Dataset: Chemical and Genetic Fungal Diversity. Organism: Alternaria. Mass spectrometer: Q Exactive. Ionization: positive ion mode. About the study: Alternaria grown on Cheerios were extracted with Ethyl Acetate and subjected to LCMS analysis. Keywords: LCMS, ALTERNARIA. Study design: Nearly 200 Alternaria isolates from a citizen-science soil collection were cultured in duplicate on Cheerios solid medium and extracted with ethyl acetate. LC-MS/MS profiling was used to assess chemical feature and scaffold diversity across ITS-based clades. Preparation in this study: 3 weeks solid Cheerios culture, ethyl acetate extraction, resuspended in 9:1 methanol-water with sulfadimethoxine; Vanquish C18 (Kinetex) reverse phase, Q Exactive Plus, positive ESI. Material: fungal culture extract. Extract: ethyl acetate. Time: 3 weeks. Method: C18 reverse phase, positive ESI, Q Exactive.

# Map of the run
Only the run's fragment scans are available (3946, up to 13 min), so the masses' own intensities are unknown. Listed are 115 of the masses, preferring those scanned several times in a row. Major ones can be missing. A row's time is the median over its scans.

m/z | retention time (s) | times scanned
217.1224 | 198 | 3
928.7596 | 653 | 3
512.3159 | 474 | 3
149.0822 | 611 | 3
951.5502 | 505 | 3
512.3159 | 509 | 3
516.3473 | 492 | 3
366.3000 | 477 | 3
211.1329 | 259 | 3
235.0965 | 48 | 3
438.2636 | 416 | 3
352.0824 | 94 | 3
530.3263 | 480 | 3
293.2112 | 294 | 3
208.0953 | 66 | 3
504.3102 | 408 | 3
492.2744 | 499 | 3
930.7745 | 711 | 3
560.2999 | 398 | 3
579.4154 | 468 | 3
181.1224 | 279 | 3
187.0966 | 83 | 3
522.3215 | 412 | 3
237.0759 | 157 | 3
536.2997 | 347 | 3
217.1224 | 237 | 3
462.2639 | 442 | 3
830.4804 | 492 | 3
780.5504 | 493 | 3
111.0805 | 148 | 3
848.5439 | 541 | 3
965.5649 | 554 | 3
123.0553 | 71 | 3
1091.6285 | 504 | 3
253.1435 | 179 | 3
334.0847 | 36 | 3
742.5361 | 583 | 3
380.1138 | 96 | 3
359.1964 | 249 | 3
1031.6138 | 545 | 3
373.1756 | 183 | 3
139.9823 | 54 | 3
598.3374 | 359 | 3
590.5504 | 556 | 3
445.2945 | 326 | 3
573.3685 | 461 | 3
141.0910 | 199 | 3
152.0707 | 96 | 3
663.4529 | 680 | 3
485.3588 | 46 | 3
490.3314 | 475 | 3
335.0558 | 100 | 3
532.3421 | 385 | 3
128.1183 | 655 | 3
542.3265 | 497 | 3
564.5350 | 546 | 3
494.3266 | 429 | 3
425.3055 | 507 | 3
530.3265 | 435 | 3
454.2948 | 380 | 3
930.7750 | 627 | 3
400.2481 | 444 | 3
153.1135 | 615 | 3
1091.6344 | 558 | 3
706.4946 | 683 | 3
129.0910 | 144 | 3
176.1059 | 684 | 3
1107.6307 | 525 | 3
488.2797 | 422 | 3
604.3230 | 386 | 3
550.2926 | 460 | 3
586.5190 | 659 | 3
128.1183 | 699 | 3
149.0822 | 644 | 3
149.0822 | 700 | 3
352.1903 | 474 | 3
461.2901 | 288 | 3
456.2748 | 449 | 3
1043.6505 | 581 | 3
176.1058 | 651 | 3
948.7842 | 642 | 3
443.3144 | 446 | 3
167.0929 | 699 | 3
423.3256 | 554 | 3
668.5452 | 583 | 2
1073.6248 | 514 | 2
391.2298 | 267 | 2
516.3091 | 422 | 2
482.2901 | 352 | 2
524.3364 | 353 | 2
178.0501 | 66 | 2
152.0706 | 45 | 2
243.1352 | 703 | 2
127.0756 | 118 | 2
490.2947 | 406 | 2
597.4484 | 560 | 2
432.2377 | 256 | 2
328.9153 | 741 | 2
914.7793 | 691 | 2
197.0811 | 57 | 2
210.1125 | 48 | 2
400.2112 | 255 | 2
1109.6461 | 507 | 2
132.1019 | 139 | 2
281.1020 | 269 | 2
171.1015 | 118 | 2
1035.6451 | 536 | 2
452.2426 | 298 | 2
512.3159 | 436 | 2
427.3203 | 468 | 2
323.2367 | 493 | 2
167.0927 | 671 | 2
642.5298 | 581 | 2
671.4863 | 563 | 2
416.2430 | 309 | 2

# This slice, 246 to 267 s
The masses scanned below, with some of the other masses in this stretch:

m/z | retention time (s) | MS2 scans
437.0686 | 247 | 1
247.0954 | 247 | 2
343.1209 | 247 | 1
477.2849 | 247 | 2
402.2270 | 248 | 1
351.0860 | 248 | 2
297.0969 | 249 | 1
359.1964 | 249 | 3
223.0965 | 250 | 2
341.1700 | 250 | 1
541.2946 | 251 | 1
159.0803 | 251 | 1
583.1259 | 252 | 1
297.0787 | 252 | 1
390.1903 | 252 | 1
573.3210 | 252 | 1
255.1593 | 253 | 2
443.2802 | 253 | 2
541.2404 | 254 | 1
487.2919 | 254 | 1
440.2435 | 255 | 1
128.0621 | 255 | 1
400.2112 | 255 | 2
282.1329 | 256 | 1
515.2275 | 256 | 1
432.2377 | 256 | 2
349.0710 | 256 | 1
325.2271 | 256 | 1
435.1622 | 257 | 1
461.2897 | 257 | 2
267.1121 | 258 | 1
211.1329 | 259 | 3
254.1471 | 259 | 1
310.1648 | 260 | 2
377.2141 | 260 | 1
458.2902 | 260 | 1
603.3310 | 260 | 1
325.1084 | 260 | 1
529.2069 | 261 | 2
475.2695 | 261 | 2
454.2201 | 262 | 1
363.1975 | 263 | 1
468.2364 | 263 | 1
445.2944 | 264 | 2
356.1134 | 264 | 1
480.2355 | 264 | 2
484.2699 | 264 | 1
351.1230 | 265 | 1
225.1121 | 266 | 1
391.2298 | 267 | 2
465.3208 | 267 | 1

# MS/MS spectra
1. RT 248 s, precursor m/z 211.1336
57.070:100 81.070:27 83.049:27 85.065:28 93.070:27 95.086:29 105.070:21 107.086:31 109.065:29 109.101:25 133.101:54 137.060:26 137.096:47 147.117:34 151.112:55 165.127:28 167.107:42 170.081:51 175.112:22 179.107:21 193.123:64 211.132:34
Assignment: Neutral losses: H2O to 193.123, 2 H2O to 175.112, CH2O2 to 165.127, C2H4O2 to 151.112. Low-mass fragments fit 167.107 C10H15O2+, 165.127 C11H17O+, 151.112 C10H15O+, 137.096 C9H13O+, 137.060 C8H9O2+, 109.101 C8H13+, 109.065 C7H9O+, 107.086 C8H11+, 105.070 C8H9+, 95.086 C7H11+, 93.070 C7H9+, 85.065 C5H9O+, 83.049 C5H7O+, 81.070 C6H9+, 57.070 C4H9+.

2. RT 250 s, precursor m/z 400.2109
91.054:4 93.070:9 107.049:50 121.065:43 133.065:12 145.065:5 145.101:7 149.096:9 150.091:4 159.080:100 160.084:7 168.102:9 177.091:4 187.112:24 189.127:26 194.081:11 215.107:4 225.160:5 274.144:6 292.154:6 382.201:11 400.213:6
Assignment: Ion formula probably C23H30NO5+. (p = 0.63).
Fragment ions:
  m/z 400.213 precursor
  m/z 382.201 C23H28NO4+
  m/z 292.154 C16H22NO4+
  m/z 274.144 C16H20NO3+
  m/z 215.107 C14H15O2+
  m/z 194.081 C10H12NO3+
  m/z 189.127 C13H17O+
  m/z 187.112 C13H15O+
  m/z 177.091 C11H13O2+
  m/z 168.102 C9H14NO2+
  m/z 159.080 C11H11O+
  m/z 149.096 C10H13O+
  m/z 145.101 C11H13+
  m/z 145.065 C10H9O+
  m/z 133.065 C9H9O+
  m/z 121.065 C8H9O+
  m/z 107.049 C7H7O+
  m/z 93.070 C7H9+

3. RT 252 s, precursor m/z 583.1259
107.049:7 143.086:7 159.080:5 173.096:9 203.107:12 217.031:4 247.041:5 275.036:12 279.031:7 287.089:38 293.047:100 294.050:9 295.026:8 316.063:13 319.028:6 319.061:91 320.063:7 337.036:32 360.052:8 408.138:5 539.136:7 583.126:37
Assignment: Low-mass fragments fit 143.086 C11H11+, 107.049 C7H7O+.

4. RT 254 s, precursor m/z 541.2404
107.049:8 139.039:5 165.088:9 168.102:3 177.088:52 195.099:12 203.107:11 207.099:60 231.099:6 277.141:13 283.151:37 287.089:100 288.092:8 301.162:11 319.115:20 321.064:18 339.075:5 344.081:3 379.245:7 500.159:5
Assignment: Ion formula probably C28H38NaO9+. (p = 0.56).
Fragment ions:
  m/z 319.115 C15H20NaO6+
  m/z 301.162 C13H26NaO6+
  m/z 287.089 C14H16NaO5+
  m/z 283.151 C13H24NaO5+
  m/z 277.141 C14H22NaO4+
  m/z 231.099 C12H16NaO3+
  m/z 207.099 C10H16NaO3+
  m/z 203.107 C13H15O2+
  m/z 195.099 C9H16NaO3+
  m/z 177.088 C9H14NaO2+
  m/z 165.088 C8H14NaO2+
  m/z 139.039 C7H7O3+
  m/z 107.049 C7H7O+

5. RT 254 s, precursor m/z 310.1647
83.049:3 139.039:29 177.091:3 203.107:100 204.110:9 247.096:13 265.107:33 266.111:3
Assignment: C16H24NO5+; most likely C16H20O5 as [M+NH4]+. No structure assigned. (p = 0.86).
Fragment ions:
  m/z 265.107 C14H17O5+
  m/z 247.096 C14H15O4+
  m/z 203.107 C13H15O2+
  m/z 139.039 C7H7O3+

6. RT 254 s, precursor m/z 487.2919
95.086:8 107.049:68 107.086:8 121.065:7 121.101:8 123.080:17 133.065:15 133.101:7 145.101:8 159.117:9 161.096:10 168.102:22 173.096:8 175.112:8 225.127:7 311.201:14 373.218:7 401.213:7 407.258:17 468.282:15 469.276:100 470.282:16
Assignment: Low-mass fragments fit 159.117 C12H15+, 145.101 C11H13+, 123.080 C8H11O+, 121.065 C8H9O+, 107.086 C8H11+, 107.049 C7H7O+, 95.086 C7H11+.

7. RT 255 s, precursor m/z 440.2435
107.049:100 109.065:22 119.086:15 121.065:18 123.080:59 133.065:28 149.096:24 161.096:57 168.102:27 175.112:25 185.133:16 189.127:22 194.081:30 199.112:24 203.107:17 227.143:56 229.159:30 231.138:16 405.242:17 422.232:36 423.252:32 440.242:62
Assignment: Ion formula probably C26H34NO5+. (p = 0.70).
Fragment ions:
  m/z 440.242 precursor
  m/z 422.232 C26H32NO4+
  m/z 231.138 C15H19O2+
  m/z 229.159 C16H21O+
  m/z 227.143 C16H19O+
  m/z 203.107 C13H15O2+
  m/z 199.112 C14H15O+
  m/z 194.081 C10H12NO3+
  m/z 189.127 C13H17O+
  m/z 185.133 C14H17+
  m/z 175.112 C12H15O+
  m/z 168.102 C9H14NO2+
  m/z 161.096 C11H13O+
  m/z 149.096 C10H13O+
  m/z 133.065 C9H9O+
  m/z 123.080 C8H11O+
  m/z 121.065 C8H9O+
  m/z 119.086 C9H11+
  m/z 109.065 C7H9O+
  m/z 107.049 C7H7O+

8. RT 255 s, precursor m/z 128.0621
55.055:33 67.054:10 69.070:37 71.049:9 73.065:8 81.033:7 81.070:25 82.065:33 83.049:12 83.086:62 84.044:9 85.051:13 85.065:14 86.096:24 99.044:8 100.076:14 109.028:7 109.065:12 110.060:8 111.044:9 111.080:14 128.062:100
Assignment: Unknown.

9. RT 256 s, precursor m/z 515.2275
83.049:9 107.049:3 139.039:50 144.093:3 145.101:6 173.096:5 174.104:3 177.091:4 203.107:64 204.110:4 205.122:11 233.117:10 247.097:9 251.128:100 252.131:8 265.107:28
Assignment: The ion is C28H35O9+. (p = 0.93).
Fragment ions:
  m/z 265.107 C14H17O5+
  m/z 251.128 C14H19O4+
  m/z 247.097 C14H15O4+
  m/z 233.117 C14H17O3+
  m/z 205.122 C13H17O2+
  m/z 203.107 C13H15O2+
  m/z 173.096 C12H13O+
  m/z 145.101 C11H13+
  m/z 139.039 C7H7O3+
  m/z 83.049 C5H7O+

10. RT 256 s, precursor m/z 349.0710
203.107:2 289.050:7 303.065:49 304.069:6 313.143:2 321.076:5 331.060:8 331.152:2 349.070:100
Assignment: C20H13O6+; most likely C20H12O6 as [M+H]+. No structure assigned. (p = 0.85).
Candidates for C20H12O6 [M+H]+, with the chance of each:
  0.18 O=c1ccc2c3c4c(c(O)cc3c3ccc(O)c1c3-2)C(O)C1OC1C=4O
  0.04 Daldinone B, O=C1C(O)c2c(O)cc3c(c2C2OC12)-c1ccc(O)c2c(O)ccc-3c12
  0.04 Altertoxin III, O=C1c2c(O)ccc3c2C(c2ccc(O)c4c2C3C2OC2C4=O)C2OC12
  0.04 O=C1c2c(O)ccc3c2C(C2OC12)C1c2c-3ccc(O)c2C(=O)C2OC21 (in silico)
  0.70 something else
Fragment ions:
  m/z 349.070 precursor
  m/z 331.060 C20H11O5+
  m/z 321.076 C19H13O5+
  m/z 303.065 C19H11O4+

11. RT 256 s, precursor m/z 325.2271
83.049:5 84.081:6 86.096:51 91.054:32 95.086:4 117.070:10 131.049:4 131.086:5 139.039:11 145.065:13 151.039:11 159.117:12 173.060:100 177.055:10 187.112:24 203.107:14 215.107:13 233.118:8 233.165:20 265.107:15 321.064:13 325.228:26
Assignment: The ion is C21H29N2O+.

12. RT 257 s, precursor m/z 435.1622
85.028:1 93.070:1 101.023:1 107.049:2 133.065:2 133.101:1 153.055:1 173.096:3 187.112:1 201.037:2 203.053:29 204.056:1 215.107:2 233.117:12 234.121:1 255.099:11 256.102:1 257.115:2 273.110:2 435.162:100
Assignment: C20H28NaO9+; most likely C20H28O9 as [M+Na]+. No structure assigned. (p = 0.99).
Fragment ions:
  m/z 435.162 precursor
  m/z 273.110 C14H18NaO4+
  m/z 257.115 C14H18NaO3+
  m/z 255.099 C14H16NaO3+
  m/z 233.117 C14H17O3+
  m/z 215.107 C14H15O2+
  m/z 203.053 C6H12NaO6+
  m/z 201.037 C6H10NaO6+
  m/z 187.112 C13H15O+
  m/z 173.096 C12H13O+
  m/z 133.065 C9H9O+
  m/z 107.049 C7H7O+
  m/z 93.070 C7H9+
  m/z 85.028 C4H5O2+

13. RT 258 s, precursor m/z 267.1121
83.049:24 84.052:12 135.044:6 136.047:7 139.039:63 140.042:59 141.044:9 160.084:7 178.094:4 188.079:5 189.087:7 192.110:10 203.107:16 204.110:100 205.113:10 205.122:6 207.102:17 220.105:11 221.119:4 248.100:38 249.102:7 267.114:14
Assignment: Low-mass fragments fit 83.049 C5H7O+.

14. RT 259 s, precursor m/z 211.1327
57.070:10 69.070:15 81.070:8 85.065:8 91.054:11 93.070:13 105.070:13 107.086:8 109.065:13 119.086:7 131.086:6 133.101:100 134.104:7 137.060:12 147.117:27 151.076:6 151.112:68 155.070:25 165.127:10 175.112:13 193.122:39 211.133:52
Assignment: Neutral formula C12H18O3 ([M+H]+); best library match Jasmonic acid, SMILES CCC=CCC1C(=O)CCC1CC(=O)O.
Fragment ions:
  m/z 211.133 precursor
  m/z 193.122 C12H17O2+
  m/z 175.112 C12H15O+
  m/z 165.127 C11H17O+
  m/z 155.070 C8H11O3+ (piece *CC1C(=O)CCC1CC(=O)O)
  m/z 151.112 C10H15O+ (piece *C1CCC(=O)C1CC=CCC)
  m/z 151.076 C9H11O2+
  m/z 137.060 C8H9O2+
  m/z 131.086 C10H11+
  m/z 119.086 C9H11+
  m/z 109.065 C7H9O+
  m/z 107.086 C8H11+
  m/z 105.070 C8H9+
  m/z 93.070 C7H9+
  m/z 91.054 C7H7+
  m/z 85.065 C5H9O+
  m/z 81.070 C6H9+
  m/z 69.070 C5H9+ (piece *CC=CCC)
  m/z 57.070 C4H9+ (piece *C=CCC)

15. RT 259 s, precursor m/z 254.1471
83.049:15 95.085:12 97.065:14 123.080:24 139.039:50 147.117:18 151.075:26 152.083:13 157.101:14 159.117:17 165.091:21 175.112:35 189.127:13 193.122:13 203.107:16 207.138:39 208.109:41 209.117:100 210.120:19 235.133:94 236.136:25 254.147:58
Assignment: Low-mass fragments fit 97.065 C6H9O+, 95.085 C7H11+, 83.049 C5H7O+.

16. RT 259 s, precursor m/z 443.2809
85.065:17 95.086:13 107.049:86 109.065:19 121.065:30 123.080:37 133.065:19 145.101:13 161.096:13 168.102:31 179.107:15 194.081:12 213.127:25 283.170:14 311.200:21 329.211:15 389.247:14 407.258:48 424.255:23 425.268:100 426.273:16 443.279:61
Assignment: Ion formula probably C27H39O5+. This scan alone may not settle the call. (p = 0.68).
Fragment ions:
  m/z 443.279 precursor
  m/z 425.268 C27H37O4+
  m/z 407.258 C27H35O3+
  m/z 389.247 C27H33O2+
  m/z 329.211 C21H29O3+
  m/z 311.200 C21H27O2+
  m/z 283.170 C19H23O2+
  m/z 213.127 C15H17O+
  m/z 179.107 C11H15O2+
  m/z 161.096 C11H13O+
  m/z 145.101 C11H13+
  m/z 133.065 C9H9O+
  m/z 123.080 C8H11O+
  m/z 121.065 C8H9O+
  m/z 109.065 C7H9O+
  m/z 107.049 C7H7O+
  m/z 95.086 C7H11+
  m/z 85.065 C5H9O+

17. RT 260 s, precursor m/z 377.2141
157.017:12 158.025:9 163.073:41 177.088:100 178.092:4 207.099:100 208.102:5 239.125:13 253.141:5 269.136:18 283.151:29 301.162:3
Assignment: Level 2: C14H28N6O6 | [M+H]+ | COCN(CO)c1nc(N(COC)COC)nc(N(COC)COC)n1.
Fragment ions:
  m/z 301.162 C11H21N6O4+
  m/z 283.151 C11H19N6O3+
  m/z 207.099 C8H11N6O+
  m/z 177.088 C7H9N6+
  m/z 163.073 C6H7N6+

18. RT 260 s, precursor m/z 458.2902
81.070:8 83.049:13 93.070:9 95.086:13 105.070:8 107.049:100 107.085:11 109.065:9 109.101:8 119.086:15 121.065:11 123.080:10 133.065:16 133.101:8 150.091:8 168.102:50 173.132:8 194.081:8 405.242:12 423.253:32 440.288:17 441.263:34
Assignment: The ion is C27H40NO5+. (p = 0.99).
Fragment ions:
  m/z 441.263 C27H37O5+
  m/z 423.253 C27H35O4+
  m/z 405.242 C27H33O3+
  m/z 194.081 C10H12NO3+
  m/z 173.132 C13H17+
  m/z 168.102 C9H14NO2+
  m/z 150.091 C9H12NO+
  m/z 133.065 C9H9O+
  m/z 123.080 C8H11O+
  m/z 121.065 C8H9O+
  m/z 119.086 C9H11+
  m/z 109.101 C8H13+
  m/z 109.065 C7H9O+
  m/z 107.085 C8H11+
  m/z 107.049 C7H7O+
  m/z 105.070 C8H9+
  m/z 95.086 C7H11+
  m/z 93.070 C7H9+
  m/z 83.049 C5H7O+
  m/z 81.070 C6H9+

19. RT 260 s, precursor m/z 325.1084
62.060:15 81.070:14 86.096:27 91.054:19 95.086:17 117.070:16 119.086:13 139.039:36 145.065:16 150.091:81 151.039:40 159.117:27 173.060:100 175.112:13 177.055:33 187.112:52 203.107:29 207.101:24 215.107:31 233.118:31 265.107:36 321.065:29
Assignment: Reads as calcium adduct ion (CaC12H26O5Cl+). (p = 0.51)

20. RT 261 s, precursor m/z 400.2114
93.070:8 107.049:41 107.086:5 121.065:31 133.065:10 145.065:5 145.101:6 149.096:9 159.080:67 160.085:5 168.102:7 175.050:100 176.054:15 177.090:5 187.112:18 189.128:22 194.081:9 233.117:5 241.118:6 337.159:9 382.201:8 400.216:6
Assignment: Ion formula probably C23H30NO5+. (p = 0.63).
Fragment ions:
  m/z 400.216 precursor
  m/z 382.201 C23H28NO4+
  m/z 233.117 C14H17O3+
  m/z 194.081 C10H12NO3+
  m/z 189.128 C13H17O+
  m/z 187.112 C13H15O+
  m/z 177.090 C11H13O2+
  m/z 168.102 C9H14NO2+
  m/z 159.080 C11H11O+
  m/z 149.096 C10H13O+
  m/z 145.101 C11H13+
  m/z 145.065 C10H9O+
  m/z 133.065 C9H9O+
  m/z 121.065 C8H9O+
  m/z 107.086 C8H11+
  m/z 107.049 C7H7O+
  m/z 93.070 C7H9+

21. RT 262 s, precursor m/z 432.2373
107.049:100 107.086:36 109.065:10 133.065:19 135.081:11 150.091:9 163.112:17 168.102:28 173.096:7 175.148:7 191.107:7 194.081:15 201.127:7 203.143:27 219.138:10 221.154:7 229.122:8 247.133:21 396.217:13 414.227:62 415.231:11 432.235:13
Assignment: C24H34NO6+; most likely C24H33NO6 as [M+H]+. No structure assigned. (p = 0.82).
Fragment ions:
  m/z 432.235 precursor
  m/z 414.227 C24H32NO5+
  m/z 396.217 C24H30NO4+
  m/z 247.133 C15H19O3+
  m/z 229.122 C15H17O2+
  m/z 221.154 C14H21O2+
  m/z 219.138 C14H19O2+
  m/z 203.143 C14H19O+
  m/z 201.127 C14H17O+
  m/z 194.081 C10H12NO3+
  m/z 191.107 C12H15O2+
  m/z 175.148 C13H19+
  m/z 173.096 C12H13O+
  m/z 168.102 C9H14NO2+
  m/z 163.112 C11H15O+
  m/z 150.091 C9H12NO+
  m/z 135.081 C9H11O+
  m/z 133.065 C9H9O+
  m/z 109.065 C7H9O+
  m/z 107.086 C8H11+
  m/z 107.049 C7H7O+

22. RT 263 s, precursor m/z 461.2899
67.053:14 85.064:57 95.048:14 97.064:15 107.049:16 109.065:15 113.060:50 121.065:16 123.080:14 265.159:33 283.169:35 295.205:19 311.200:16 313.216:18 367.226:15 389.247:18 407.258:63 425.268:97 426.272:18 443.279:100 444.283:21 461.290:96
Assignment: C27H41O6+; most likely C27H40O6 as [M+H]+. No structure assigned. (p = 0.75).
Fragment ions:
  m/z 461.290 precursor
  m/z 443.279 C27H39O5+
  m/z 425.268 C27H37O4+
  m/z 407.258 C27H35O3+
  m/z 389.247 C27H33O2+
  m/z 367.226 C24H31O3+
  m/z 313.216 C21H29O2+
  m/z 311.200 C21H27O2+
  m/z 295.205 C21H27O+
  m/z 283.169 C19H23O2+
  m/z 123.080 C8H11O+
  m/z 121.065 C8H9O+
  m/z 113.060 C6H9O2+
  m/z 109.065 C7H9O+
  m/z 107.049 C7H7O+
  m/z 67.053 C5H7+

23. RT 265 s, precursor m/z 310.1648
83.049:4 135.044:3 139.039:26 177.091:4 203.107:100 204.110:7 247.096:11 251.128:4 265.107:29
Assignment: C16H24NO5+; most likely C16H20O5 as [M+NH4]+. No structure assigned. (p = 0.85).
Fragment ions:
  m/z 265.107 C14H17O5+
  m/z 247.096 C14H15O4+
  m/z 203.107 C13H15O2+
  m/z 139.039 C7H7O3+
  m/z 83.049 C5H7O+

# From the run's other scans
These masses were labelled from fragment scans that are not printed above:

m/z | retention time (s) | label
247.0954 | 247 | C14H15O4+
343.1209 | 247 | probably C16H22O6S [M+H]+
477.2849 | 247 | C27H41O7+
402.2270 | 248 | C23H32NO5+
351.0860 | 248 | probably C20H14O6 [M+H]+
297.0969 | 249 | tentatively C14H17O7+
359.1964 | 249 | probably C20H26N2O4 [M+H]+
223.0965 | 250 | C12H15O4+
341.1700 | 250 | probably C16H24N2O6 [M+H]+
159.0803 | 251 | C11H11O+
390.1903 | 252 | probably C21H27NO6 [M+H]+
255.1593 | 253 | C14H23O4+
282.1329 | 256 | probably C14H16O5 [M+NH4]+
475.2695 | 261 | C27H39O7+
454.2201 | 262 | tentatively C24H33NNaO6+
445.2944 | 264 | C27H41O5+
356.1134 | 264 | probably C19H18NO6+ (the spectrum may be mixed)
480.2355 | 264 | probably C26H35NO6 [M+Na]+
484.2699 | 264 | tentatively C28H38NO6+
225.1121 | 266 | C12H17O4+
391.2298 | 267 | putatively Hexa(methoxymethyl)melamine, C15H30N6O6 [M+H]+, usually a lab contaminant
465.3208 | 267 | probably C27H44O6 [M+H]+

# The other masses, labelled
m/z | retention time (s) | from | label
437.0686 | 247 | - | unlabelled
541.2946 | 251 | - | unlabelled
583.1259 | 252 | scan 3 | unlabelled
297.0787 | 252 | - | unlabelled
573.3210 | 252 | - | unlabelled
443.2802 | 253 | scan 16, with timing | probably [M+H-H2O]+ of the molecule that gives 461.2897 (C27H40O6)
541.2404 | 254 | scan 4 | tentatively C28H38NaO9+
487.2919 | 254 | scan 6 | unlabelled
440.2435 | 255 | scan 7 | tentatively C26H34NO5+
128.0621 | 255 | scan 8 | unlabelled
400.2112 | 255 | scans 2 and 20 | tentatively C23H30NO5+
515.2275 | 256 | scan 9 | C28H35O9+
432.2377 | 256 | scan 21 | probably C24H33NO6 [M+H]+
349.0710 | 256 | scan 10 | probably C20H12O6 [M+H]+
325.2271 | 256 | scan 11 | probably C21H29N2O+
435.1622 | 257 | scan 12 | probably C20H28O9 [M+Na]+
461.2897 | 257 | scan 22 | probably C27H40O6 [M+H]+
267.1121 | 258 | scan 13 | unlabelled
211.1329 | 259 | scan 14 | putatively Jasmonic acid, C12H18O3 [M+H]+
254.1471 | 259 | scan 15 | unlabelled
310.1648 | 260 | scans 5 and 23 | probably C16H20O5 [M+NH4]+
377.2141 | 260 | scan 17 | putatively COCN(CO)c1nc(N(COC)COC)nc(N(COC)COC)n1, C14H28N6O6 [M+H]+, usually a lab contaminant
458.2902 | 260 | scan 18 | C27H40NO5+
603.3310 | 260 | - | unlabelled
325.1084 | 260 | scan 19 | probably a calcium adduct ion
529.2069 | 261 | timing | probably [2M+H]+ of the molecule that gives 282.1329 (C14H16O5)
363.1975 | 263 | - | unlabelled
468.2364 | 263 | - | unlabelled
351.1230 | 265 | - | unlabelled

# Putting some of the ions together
- At 256 s, 2 masses probably come from one molecule, C14H16O5: 282.1329 [M+NH4]+ and 529.2069 [2M+H]+.
- At 257 s, 2 masses probably come from one molecule, C27H40O6: 461.2897 [M+H]+ and 443.2802 [M+H-H2O]+.